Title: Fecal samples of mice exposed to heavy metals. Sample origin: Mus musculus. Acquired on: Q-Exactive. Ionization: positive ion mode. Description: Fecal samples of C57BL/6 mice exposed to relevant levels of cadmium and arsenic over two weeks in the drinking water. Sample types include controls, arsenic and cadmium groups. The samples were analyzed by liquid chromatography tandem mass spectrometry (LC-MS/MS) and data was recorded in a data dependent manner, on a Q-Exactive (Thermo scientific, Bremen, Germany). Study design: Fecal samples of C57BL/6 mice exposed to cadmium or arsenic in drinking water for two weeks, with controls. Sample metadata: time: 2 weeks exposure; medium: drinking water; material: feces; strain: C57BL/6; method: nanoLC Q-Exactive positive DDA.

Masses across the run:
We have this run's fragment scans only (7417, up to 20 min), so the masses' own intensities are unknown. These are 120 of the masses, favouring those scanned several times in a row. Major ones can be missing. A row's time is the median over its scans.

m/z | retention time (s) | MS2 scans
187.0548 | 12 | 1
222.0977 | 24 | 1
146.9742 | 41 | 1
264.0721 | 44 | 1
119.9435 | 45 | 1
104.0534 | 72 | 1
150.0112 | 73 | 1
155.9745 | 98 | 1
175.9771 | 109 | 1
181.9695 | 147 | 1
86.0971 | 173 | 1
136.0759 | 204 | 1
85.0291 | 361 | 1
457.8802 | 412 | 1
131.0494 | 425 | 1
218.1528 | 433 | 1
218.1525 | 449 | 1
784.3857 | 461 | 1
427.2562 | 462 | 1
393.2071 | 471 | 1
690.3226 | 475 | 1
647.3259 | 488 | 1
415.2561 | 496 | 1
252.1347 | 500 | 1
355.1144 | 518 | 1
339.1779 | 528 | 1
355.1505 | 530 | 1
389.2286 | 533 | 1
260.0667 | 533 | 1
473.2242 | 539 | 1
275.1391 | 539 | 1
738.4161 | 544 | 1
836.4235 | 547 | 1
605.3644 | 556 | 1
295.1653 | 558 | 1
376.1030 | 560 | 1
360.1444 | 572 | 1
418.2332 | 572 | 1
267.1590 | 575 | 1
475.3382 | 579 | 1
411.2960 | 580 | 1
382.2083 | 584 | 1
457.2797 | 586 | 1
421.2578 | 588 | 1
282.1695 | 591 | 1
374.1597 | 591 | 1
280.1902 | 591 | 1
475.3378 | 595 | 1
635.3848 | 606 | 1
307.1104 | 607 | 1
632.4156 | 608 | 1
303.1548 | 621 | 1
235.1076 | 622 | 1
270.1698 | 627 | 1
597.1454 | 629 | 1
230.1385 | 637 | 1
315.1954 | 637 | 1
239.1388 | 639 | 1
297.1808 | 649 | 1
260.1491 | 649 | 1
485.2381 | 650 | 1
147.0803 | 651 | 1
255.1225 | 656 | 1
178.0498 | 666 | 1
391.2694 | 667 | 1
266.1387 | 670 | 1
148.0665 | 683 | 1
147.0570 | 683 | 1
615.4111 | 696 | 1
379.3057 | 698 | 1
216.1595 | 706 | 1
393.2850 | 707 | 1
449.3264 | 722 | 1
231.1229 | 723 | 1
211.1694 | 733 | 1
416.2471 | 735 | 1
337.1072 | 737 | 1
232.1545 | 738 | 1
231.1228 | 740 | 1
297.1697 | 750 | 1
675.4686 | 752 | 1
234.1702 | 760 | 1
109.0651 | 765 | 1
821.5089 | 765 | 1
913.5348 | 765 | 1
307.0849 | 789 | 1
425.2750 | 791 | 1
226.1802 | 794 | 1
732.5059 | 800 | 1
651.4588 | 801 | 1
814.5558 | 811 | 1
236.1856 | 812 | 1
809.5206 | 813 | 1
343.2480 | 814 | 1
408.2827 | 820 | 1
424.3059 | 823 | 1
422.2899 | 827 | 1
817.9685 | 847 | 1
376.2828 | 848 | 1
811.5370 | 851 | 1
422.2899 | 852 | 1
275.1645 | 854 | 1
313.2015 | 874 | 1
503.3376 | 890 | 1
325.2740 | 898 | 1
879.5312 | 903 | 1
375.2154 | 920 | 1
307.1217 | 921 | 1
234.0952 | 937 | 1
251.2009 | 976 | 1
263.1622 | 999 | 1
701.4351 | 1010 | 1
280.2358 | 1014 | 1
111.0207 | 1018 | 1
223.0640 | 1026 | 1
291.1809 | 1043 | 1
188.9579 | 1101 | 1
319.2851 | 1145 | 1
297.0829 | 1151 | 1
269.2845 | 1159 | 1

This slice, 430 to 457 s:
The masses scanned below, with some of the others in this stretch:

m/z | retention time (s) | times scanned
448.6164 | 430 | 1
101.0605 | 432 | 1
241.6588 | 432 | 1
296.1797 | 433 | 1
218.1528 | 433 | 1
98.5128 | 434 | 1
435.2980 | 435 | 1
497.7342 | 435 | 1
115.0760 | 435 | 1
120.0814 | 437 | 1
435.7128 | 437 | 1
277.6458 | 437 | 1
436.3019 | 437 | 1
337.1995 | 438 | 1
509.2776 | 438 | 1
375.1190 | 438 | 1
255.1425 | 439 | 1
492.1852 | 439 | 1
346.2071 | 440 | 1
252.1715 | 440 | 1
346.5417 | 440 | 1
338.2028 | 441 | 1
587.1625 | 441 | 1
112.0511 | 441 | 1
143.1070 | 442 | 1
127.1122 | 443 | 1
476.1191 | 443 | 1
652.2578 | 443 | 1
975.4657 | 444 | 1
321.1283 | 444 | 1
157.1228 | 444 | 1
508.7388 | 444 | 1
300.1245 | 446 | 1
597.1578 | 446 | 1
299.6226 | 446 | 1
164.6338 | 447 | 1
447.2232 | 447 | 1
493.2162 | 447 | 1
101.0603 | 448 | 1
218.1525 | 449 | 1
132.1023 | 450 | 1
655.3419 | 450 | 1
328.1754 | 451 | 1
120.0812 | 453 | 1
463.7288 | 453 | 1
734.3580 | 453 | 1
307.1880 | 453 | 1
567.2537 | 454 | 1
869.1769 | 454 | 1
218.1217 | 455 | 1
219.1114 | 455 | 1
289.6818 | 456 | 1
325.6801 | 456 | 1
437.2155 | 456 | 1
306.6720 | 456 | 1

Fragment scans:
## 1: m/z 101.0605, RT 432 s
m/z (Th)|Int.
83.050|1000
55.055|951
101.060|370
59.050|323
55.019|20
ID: C5H9O2+; most likely C5H8O2 as [M+H]+. No structure assigned. Estimated probability 0.96. Class: Lactones.
Peaks:
101.060 = C5H9O2+ (precursor)
83.050 = C5H7O+ (loss of H2O)
59.050 = C3H7O+ (loss of C2H2O)
55.055 = C4H7+ (loss of CH2O2)
Chance of each structure for C5H8O2 [M+H]+:
5-valerolactone, O=C1CCCCO1, p=0.48
pent-2-enoic acid, CCC=CC(=O)O, p=0.09
4-ethyloxetan-2-one, CCC1CC(=O)O1, p=0.05
other, p=0.38

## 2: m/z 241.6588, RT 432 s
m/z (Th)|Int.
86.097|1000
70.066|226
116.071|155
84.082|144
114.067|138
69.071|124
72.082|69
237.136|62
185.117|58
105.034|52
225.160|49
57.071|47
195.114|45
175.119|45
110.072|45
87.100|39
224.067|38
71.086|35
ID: No confident formula. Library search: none.

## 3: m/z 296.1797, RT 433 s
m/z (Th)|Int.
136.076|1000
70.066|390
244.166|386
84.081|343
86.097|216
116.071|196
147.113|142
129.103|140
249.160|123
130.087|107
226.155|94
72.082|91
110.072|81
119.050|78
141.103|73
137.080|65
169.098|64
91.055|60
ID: By mass alone: 91.055 C7H7+, 86.097 C5H12N+, 84.081 C5H10N+, 72.082 C4H10N+, 70.066 C4H8N+. Commonly read as 86.097 (leucine or isoleucine immonium), 84.081 (lysine or pipecolate immonium), 70.066 (proline immonium), though other structures fit. No confident formula. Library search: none.

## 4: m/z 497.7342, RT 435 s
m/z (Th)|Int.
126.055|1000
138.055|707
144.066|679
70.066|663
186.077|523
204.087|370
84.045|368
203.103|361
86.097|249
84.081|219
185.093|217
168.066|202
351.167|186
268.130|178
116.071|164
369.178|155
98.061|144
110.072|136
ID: By mass alone: 144.066 C6H10NO3+, 116.071 C5H10NO2+, 86.097 C5H12N+, 84.081 C5H10N+, 84.045 C4H6NO+, 70.066 C4H8N+. Commonly read as 86.097 (leucine or isoleucine immonium), 84.081 (lysine or pipecolate immonium), 84.045 (glutamate or glutamine fragment), though other structures fit. No confident formula. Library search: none.

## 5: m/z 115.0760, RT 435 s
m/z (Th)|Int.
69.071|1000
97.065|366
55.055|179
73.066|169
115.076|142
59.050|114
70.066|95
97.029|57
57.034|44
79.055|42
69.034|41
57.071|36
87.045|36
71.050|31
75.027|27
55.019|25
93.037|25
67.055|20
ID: Level 3: related to the [M+H]+ ion of Mevalolactone, CC1(O)CCOC(=O)C1, with -O (-15.9949 Da). Formula C6H10O2, [M+H]+. Probably one oxygen fewer (a deoxy form); the site is not known. The scaffold is a hypothesis.
Peaks:
115.076 = C6H11O2+ (precursor)
97.065 = C6H9O+ (loss of H2O)
87.045 = C4H7O2+ (loss of C2H4)
79.055 = C6H7+ (loss of 2 H2O)
73.066 = C4H9O+ (loss of C2H2O)
71.050 = C4H7O+ (loss of C2H4O)
69.071 = C5H9+ (loss of CH2O2)
69.034 = C4H5O+ (loss of C2H6O)
67.055 = C5H7+ (loss of CH4O2)
59.050 = C3H7O+ (loss of C3H4O)
57.071 = C4H9+ (loss of C2H2O2)
55.055 = C4H7+ (loss of C2H4O2)

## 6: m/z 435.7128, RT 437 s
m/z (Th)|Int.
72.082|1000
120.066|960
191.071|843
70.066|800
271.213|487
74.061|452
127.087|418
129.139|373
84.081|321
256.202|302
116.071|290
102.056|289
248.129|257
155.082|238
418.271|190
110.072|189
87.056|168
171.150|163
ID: By mass alone: 129.139 C7H17N2+, 120.066 C4H10NO3+, 116.071 C5H10NO2+, 102.056 C4H8NO2+, 87.056 C3H7N2O+, 84.081 C5H10N+, 74.061 C3H8NO+, 72.082 C4H10N+, 70.066 C4H8N+. Commonly read as 84.081 (lysine or pipecolate immonium), 70.066 (proline immonium), though other structures fit. No confident formula. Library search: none.

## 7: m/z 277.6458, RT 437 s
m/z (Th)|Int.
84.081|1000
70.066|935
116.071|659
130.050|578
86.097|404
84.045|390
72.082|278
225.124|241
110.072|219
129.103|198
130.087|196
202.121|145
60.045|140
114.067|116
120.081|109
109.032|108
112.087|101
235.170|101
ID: By mass alone: 72.082 C4H10N+, 70.066 C4H8N+, 60.045 C2H6NO+. Commonly read as 70.066 (proline immonium), though other structures fit. No confident formula. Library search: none.

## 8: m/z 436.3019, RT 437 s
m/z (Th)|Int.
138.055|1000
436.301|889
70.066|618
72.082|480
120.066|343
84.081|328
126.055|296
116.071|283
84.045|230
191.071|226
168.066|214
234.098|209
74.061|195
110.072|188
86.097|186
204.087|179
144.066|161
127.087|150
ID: By mass alone: 144.066 C6H10NO3+, 120.066 C4H10NO3+, 116.071 C5H10NO2+, 86.097 C5H12N+, 84.081 C5H10N+, 84.045 C4H6NO+, 74.061 C3H8NO+, 72.082 C4H10N+, 70.066 C4H8N+. Commonly read as 86.097 (leucine or isoleucine immonium), 84.081 (lysine or pipecolate immonium), 84.045 (glutamate or glutamine fragment), though other structures fit. No confident formula. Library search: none.

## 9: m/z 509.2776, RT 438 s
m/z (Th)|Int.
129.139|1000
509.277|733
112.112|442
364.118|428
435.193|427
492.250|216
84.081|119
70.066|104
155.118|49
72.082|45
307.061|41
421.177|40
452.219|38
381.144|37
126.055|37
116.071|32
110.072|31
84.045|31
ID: C28H37N4O5+; most likely C28H36N4O5 as [M+H]+. No structure assigned. Estimated probability 0.97.
Peaks:
509.277 = C28H37N4O5+ (precursor)
492.250 = C28H34N3O5+ (loss of NH3)
435.193 = C25H27N2O5+ (loss of C3H10N2)
364.118 = C21H18NO5+
307.061 = C18H11O5+
155.118 = C8H15N2O+
129.139 = C7H17N2+
112.112 = C7H14N+
84.081 = C5H10N+
72.082 = C4H10N+
70.066 = C4H8N+

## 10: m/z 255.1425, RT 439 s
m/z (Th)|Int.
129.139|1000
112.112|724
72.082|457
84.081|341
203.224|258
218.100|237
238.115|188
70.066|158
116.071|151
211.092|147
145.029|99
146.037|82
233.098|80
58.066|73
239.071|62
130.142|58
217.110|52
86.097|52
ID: By mass alone: 129.139 C7H17N2+, 116.071 C5H10NO2+, 86.097 C5H12N+, 84.081 C5H10N+, 72.082 C4H10N+, 70.066 C4H8N+, 58.066 C3H8N+. Commonly read as 84.081 (lysine or pipecolate immonium), 70.066 (proline immonium), though other structures fit. No confident formula. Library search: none.

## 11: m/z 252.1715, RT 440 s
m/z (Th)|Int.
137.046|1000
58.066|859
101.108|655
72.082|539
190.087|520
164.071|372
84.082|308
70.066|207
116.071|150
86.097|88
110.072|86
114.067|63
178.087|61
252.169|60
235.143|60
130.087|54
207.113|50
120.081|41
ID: C13H22N3O2+; most likely C13H21N3O2 as [M+H]+. No structure assigned. Estimated probability 0.91.
Peaks:
252.169 = C13H22N3O2+ (precursor)
207.113 = C11H15N2O2+ (loss of C2H7N)
178.087 = C10H12NO2+ (loss of C3H10N2)
164.071 = C9H10NO2+ (loss of C4H12N2)
130.087 = C6H12NO2+
120.081 = C8H10N+
116.071 = C5H10NO2+
114.067 = C4H8N3O+
110.072 = C5H8N3+
101.108 = C5H13N2+
86.097 = C5H12N+
84.082 = C5H10N+
72.082 = C4H10N+
70.066 = C4H8N+
58.066 = C3H8N+

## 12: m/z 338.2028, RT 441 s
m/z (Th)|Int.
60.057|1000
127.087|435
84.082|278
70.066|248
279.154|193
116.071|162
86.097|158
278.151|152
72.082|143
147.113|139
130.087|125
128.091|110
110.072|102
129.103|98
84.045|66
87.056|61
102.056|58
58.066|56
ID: By mass alone: 147.113 C6H15N2O2+, 116.071 C5H10NO2+, 102.056 C4H8NO2+, 87.056 C3H7N2O+, 86.097 C5H12N+, 84.082 C5H10N+, 84.045 C4H6NO+, 72.082 C4H10N+, 70.066 C4H8N+, 58.066 C3H8N+. Commonly read as 86.097 (leucine or isoleucine immonium), 84.082 (lysine or pipecolate immonium), 70.066 (proline immonium), though other structures fit. No confident formula. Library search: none.

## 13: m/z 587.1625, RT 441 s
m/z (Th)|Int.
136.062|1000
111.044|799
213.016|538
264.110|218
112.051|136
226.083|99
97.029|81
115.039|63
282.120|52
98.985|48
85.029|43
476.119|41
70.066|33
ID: C20H28N8O11P+; most likely C20H27N8O11P as [M+H]+. No structure assigned. Estimated probability 0.89.
Peaks:
115.039 = C5H7O3+
112.051 = C4H6N3O+
111.044 = C6H7O2+
98.985 = H4O4P+
97.029 = C5H5O2+
85.029 = C4H5O2+

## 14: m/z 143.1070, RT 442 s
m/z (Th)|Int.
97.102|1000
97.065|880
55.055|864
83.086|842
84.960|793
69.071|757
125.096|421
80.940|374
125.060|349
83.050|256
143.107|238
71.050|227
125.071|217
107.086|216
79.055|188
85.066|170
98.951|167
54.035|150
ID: C8H15O2+; most likely C8H14O2 as [M+H]+. No structure assigned. Estimated probability 0.83.
Peaks:
143.107 = C8H15O2+ (precursor)
125.096 = C8H13O+ (loss of H2O)
107.086 = C8H11+ (loss of 2 H2O)
97.102 = C7H13+ (loss of CH2O2)
97.065 = C6H9O+ (loss of C2H6O)
85.066 = C5H9O+ (loss of C3H6O)
83.086 = C6H11+ (loss of C2H4O2)
83.050 = C5H7O+ (loss of C3H8O)
79.055 = C6H7+
71.050 = C4H7O+ (loss of C4H8O)
69.071 = C5H9+ (loss of C3H6O2)
55.055 = C4H7+ (loss of C4H8O2)

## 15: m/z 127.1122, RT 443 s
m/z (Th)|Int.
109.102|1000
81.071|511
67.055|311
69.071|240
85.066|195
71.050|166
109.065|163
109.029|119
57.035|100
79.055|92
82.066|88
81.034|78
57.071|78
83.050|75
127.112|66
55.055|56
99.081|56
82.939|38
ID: The ion is C8H15O+. Estimated probability 1.00.
Peaks:
127.112 = C8H15O+ (precursor)
109.102 = C8H13+ (loss of H2O)
99.081 = C6H11O+ (loss of C2H4)
85.066 = C5H9O+ (loss of C3H6)
83.050 = C5H7O+ (loss of C3H8)
81.071 = C6H9+ (loss of C2H6O)
79.055 = C6H7+
71.050 = C4H7O+ (loss of C4H8)
69.071 = C5H9+ (loss of C3H6O)
67.055 = C5H7+ (loss of C3H8O)
57.071 = C4H9+ (loss of C4H6O)
57.035 = C3H5O+ (loss of C5H10)
55.055 = C4H7+ (loss of C4H8O)

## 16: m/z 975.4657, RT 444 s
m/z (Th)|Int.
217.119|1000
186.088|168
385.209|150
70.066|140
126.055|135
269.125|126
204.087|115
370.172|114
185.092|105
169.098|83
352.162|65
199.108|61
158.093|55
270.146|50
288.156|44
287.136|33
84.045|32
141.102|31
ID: By mass alone: 158.093 C6H12N3O2+, 70.066 C4H8N+. No confident formula. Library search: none.

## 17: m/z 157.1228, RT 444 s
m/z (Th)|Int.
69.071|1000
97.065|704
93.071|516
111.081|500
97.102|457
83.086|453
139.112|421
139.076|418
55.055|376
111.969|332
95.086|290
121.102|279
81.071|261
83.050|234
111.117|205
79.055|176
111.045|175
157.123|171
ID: C9H17O2+; most likely C9H16O2 as [M+H]+. No structure assigned. Estimated probability 0.99.
Peaks:
157.123 = C9H17O2+ (precursor)
139.112 = C9H15O+ (loss of H2O)
121.102 = C9H13+ (loss of 2 H2O)
111.117 = C8H15+ (loss of CH2O2)
111.081 = C7H11O+ (loss of C2H6O)
97.102 = C7H13+ (loss of C2H4O2)
97.065 = C6H9O+ (loss of C3H8O)
95.086 = C7H11+ (loss of C2H6O2)
93.071 = C7H9+
83.086 = C6H11+ (loss of C3H6O2)
83.050 = C5H7O+ (loss of C4H10O)
81.071 = C6H9+ (loss of C3H8O2)
79.055 = C6H7+
69.071 = C5H9+ (loss of C4H8O2)
55.055 = C4H7+

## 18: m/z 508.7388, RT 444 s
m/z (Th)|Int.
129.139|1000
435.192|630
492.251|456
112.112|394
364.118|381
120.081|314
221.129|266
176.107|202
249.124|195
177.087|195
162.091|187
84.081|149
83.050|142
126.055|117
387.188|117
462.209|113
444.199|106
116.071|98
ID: By mass alone: 129.139 C7H17N2+, 120.081 C8H10N+, 116.071 C5H10NO2+, 112.112 C7H14N+, 84.081 C5H10N+, 83.050 C5H7O+. Commonly read as 120.081 (phenylalanine immonium), though other structures fit. No confident formula. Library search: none.

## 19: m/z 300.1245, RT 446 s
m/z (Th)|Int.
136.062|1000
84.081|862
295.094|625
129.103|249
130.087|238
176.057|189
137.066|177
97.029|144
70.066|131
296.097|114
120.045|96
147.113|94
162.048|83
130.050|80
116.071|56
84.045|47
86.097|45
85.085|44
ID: By mass alone: 147.113 C6H15N2O2+, 130.050 C5H8NO3+, 116.071 C5H10NO2+, 84.081 C5H10N+, 70.066 C4H8N+. Commonly read as 84.081 (lysine or pipecolate immonium), though other structures fit. No confident formula. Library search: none.

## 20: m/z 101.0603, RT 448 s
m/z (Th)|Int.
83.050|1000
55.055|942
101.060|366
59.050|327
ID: The ion is C5H9O2+. Estimated probability 1.00.
Peaks:
101.060 = C5H9O2+ (precursor)
83.050 = C5H7O+ (loss of H2O)
59.050 = C3H7O+ (loss of C2H2O)
55.055 = C4H7+ (loss of CH2O2)

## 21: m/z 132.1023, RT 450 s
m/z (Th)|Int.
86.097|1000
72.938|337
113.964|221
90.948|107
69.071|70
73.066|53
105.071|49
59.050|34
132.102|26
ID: C6H14NO2+; most likely C6H13NO2 as [M+H]+. No structure assigned. Estimated probability 0.99.
Peaks:
132.102 = C6H14NO2+ (precursor)
86.097 = C5H12N+ (loss of CH2O2)
73.066 = C4H9O+ (loss of C2H5NO)
69.071 = C5H9+ (loss of CH5NO2)
Chance of each structure for C6H13NO2 [M+H]+:
Leucine, CC(C)CC(N)C(=O)O, p=0.25
Isoleucine, CCC(C)C(N)C(=O)O, p=0.11
Norleucine, CCCCC(N)C(=O)O, p=0.03
other, p=0.61

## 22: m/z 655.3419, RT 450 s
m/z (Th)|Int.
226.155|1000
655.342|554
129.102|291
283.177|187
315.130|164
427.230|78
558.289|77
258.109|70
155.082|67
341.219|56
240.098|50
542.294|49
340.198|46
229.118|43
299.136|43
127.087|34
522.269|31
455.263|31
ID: C28H47N8O10+; most likely C28H46N8O10 as [M+H]+. No structure assigned. Estimated probability 0.92. Class: Polypeptides.
Peaks:
655.342 = C28H47N8O10+ (precursor)
558.289 = C23H40N7O9+ (loss of C5H7NO)
542.294 = C23H40N7O8+
258.109 = C10H16N3O5+
240.098 = C10H14N3O4+
226.155 = C11H20N3O2+
155.082 = C7H11N2O2+
129.102 = C6H13N2O+
Chance of each structure for C28H46N8O10 [M+H]+:
CC(=O)NC(C)C(=O)NC(CO)C(=O)NCC(=O)NCC(=O)N1CCCC1C(=O)NC(CCCCN)C(=O)N1CCCC1C(=O)O (in silico), p=0.20
other, p=0.80

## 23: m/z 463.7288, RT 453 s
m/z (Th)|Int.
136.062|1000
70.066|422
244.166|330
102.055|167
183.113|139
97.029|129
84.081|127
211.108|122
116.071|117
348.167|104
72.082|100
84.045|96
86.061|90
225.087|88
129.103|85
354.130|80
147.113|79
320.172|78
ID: By mass alone: 147.113 C6H15N2O2+, 116.071 C5H10NO2+, 102.055 C4H8NO2+, 86.061 C4H8NO+, 84.081 C5H10N+, 84.045 C4H6NO+, 72.082 C4H10N+, 70.066 C4H8N+. Commonly read as 70.066 (proline immonium), though other structures fit. No confident formula. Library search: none.

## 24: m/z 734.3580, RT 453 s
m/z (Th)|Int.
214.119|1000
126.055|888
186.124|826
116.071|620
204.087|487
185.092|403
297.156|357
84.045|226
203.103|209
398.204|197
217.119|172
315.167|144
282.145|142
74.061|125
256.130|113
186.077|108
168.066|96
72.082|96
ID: C30H52N7O14+; most likely C30H51N7O14 as [M+H]+. No structure assigned. Estimated probability 0.93.
Peaks:
282.145 = C13H20N3O4+
256.130 = C11H18N3O4+
217.119 = C9H17N2O4+
214.119 = C9H16N3O3+
204.087 = C8H14NO5+
203.103 = C8H15N2O4+
186.124 = C8H16N3O2+
185.092 = C8H13N2O3+
168.066 = C8H10NO3+
126.055 = C6H8NO2+
116.071 = C5H10NO2+
84.045 = C4H6NO+
74.061 = C3H8NO+
72.082 = C4H10N+

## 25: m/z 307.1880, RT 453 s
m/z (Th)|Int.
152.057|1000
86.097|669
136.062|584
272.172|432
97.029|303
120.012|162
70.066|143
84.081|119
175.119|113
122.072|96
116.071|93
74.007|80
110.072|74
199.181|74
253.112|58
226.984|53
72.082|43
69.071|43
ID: By mass alone: 116.071 C5H10NO2+, 86.097 C5H12N+, 84.081 C5H10N+, 70.066 C4H8N+. Commonly read as 86.097 (leucine or isoleucine immonium), though other structures fit. No confident formula. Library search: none.

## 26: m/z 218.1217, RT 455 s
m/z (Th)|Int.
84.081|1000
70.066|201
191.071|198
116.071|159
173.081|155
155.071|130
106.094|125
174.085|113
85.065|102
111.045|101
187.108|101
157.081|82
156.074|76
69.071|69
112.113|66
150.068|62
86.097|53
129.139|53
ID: By mass alone: 116.071 C5H10NO2+, 112.113 C7H14N+, 86.097 C5H12N+, 85.065 C5H9O+, 84.081 C5H10N+, 70.066 C4H8N+, 69.071 C5H9+. Commonly read as 84.081 (lysine or pipecolate immonium), 70.066 (proline immonium), though other structures fit. Formula candidates: C10H20NO2S+ 0.31. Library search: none.

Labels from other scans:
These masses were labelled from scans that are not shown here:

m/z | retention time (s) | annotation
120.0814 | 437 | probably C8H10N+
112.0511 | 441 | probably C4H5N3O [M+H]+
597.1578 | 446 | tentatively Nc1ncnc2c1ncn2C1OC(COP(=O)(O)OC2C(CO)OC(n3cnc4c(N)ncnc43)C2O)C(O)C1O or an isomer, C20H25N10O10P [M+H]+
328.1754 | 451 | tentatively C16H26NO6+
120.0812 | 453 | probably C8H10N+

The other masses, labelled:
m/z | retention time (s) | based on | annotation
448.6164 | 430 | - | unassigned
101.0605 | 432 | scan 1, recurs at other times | probably C5H8O2 [M+H]+ (perhaps background, or a peak's tail)
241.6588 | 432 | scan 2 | unassigned
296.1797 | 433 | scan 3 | unassigned
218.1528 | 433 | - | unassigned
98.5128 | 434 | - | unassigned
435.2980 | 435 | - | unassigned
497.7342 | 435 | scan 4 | unassigned
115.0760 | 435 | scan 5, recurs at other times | probably C6H10O2 [M+H]+ (perhaps background, or a peak's tail)
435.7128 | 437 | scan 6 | unassigned
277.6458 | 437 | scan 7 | unassigned
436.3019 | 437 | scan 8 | unassigned
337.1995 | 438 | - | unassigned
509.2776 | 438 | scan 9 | probably C28H36N4O5 [M+H]+
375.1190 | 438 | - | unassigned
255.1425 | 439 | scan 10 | unassigned
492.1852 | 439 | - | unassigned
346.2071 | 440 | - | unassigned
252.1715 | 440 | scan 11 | probably C13H21N3O2 [M+H]+
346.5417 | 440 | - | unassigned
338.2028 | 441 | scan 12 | unassigned
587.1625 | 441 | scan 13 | probably C20H27N8O11P [M+H]+
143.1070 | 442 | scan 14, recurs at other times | probably C8H14O2 [M+H]+ (perhaps background, or a peak's tail)
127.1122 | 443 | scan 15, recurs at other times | C8H15O+ (perhaps background, or a peak's tail)
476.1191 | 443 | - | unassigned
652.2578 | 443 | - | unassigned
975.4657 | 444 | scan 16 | unassigned
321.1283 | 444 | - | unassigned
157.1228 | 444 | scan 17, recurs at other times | probably C9H16O2 [M+H]+ (perhaps background, or a peak's tail)
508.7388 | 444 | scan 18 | unassigned
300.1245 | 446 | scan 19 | unassigned
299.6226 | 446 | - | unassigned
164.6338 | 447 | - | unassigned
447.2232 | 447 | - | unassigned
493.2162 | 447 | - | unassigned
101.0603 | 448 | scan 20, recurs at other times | C5H9O2+ (perhaps background, or a peak's tail)
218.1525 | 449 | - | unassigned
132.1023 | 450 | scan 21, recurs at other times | probably C6H13NO2 [M+H]+ (perhaps background, or a peak's tail)
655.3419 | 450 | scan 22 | probably C28H46N8O10 [M+H]+
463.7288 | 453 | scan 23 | unassigned
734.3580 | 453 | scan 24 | probably C30H51N7O14 [M+H]+
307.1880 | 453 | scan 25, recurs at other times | unassigned (perhaps background, or a peak's tail)
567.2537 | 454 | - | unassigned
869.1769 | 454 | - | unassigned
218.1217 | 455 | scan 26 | unassigned
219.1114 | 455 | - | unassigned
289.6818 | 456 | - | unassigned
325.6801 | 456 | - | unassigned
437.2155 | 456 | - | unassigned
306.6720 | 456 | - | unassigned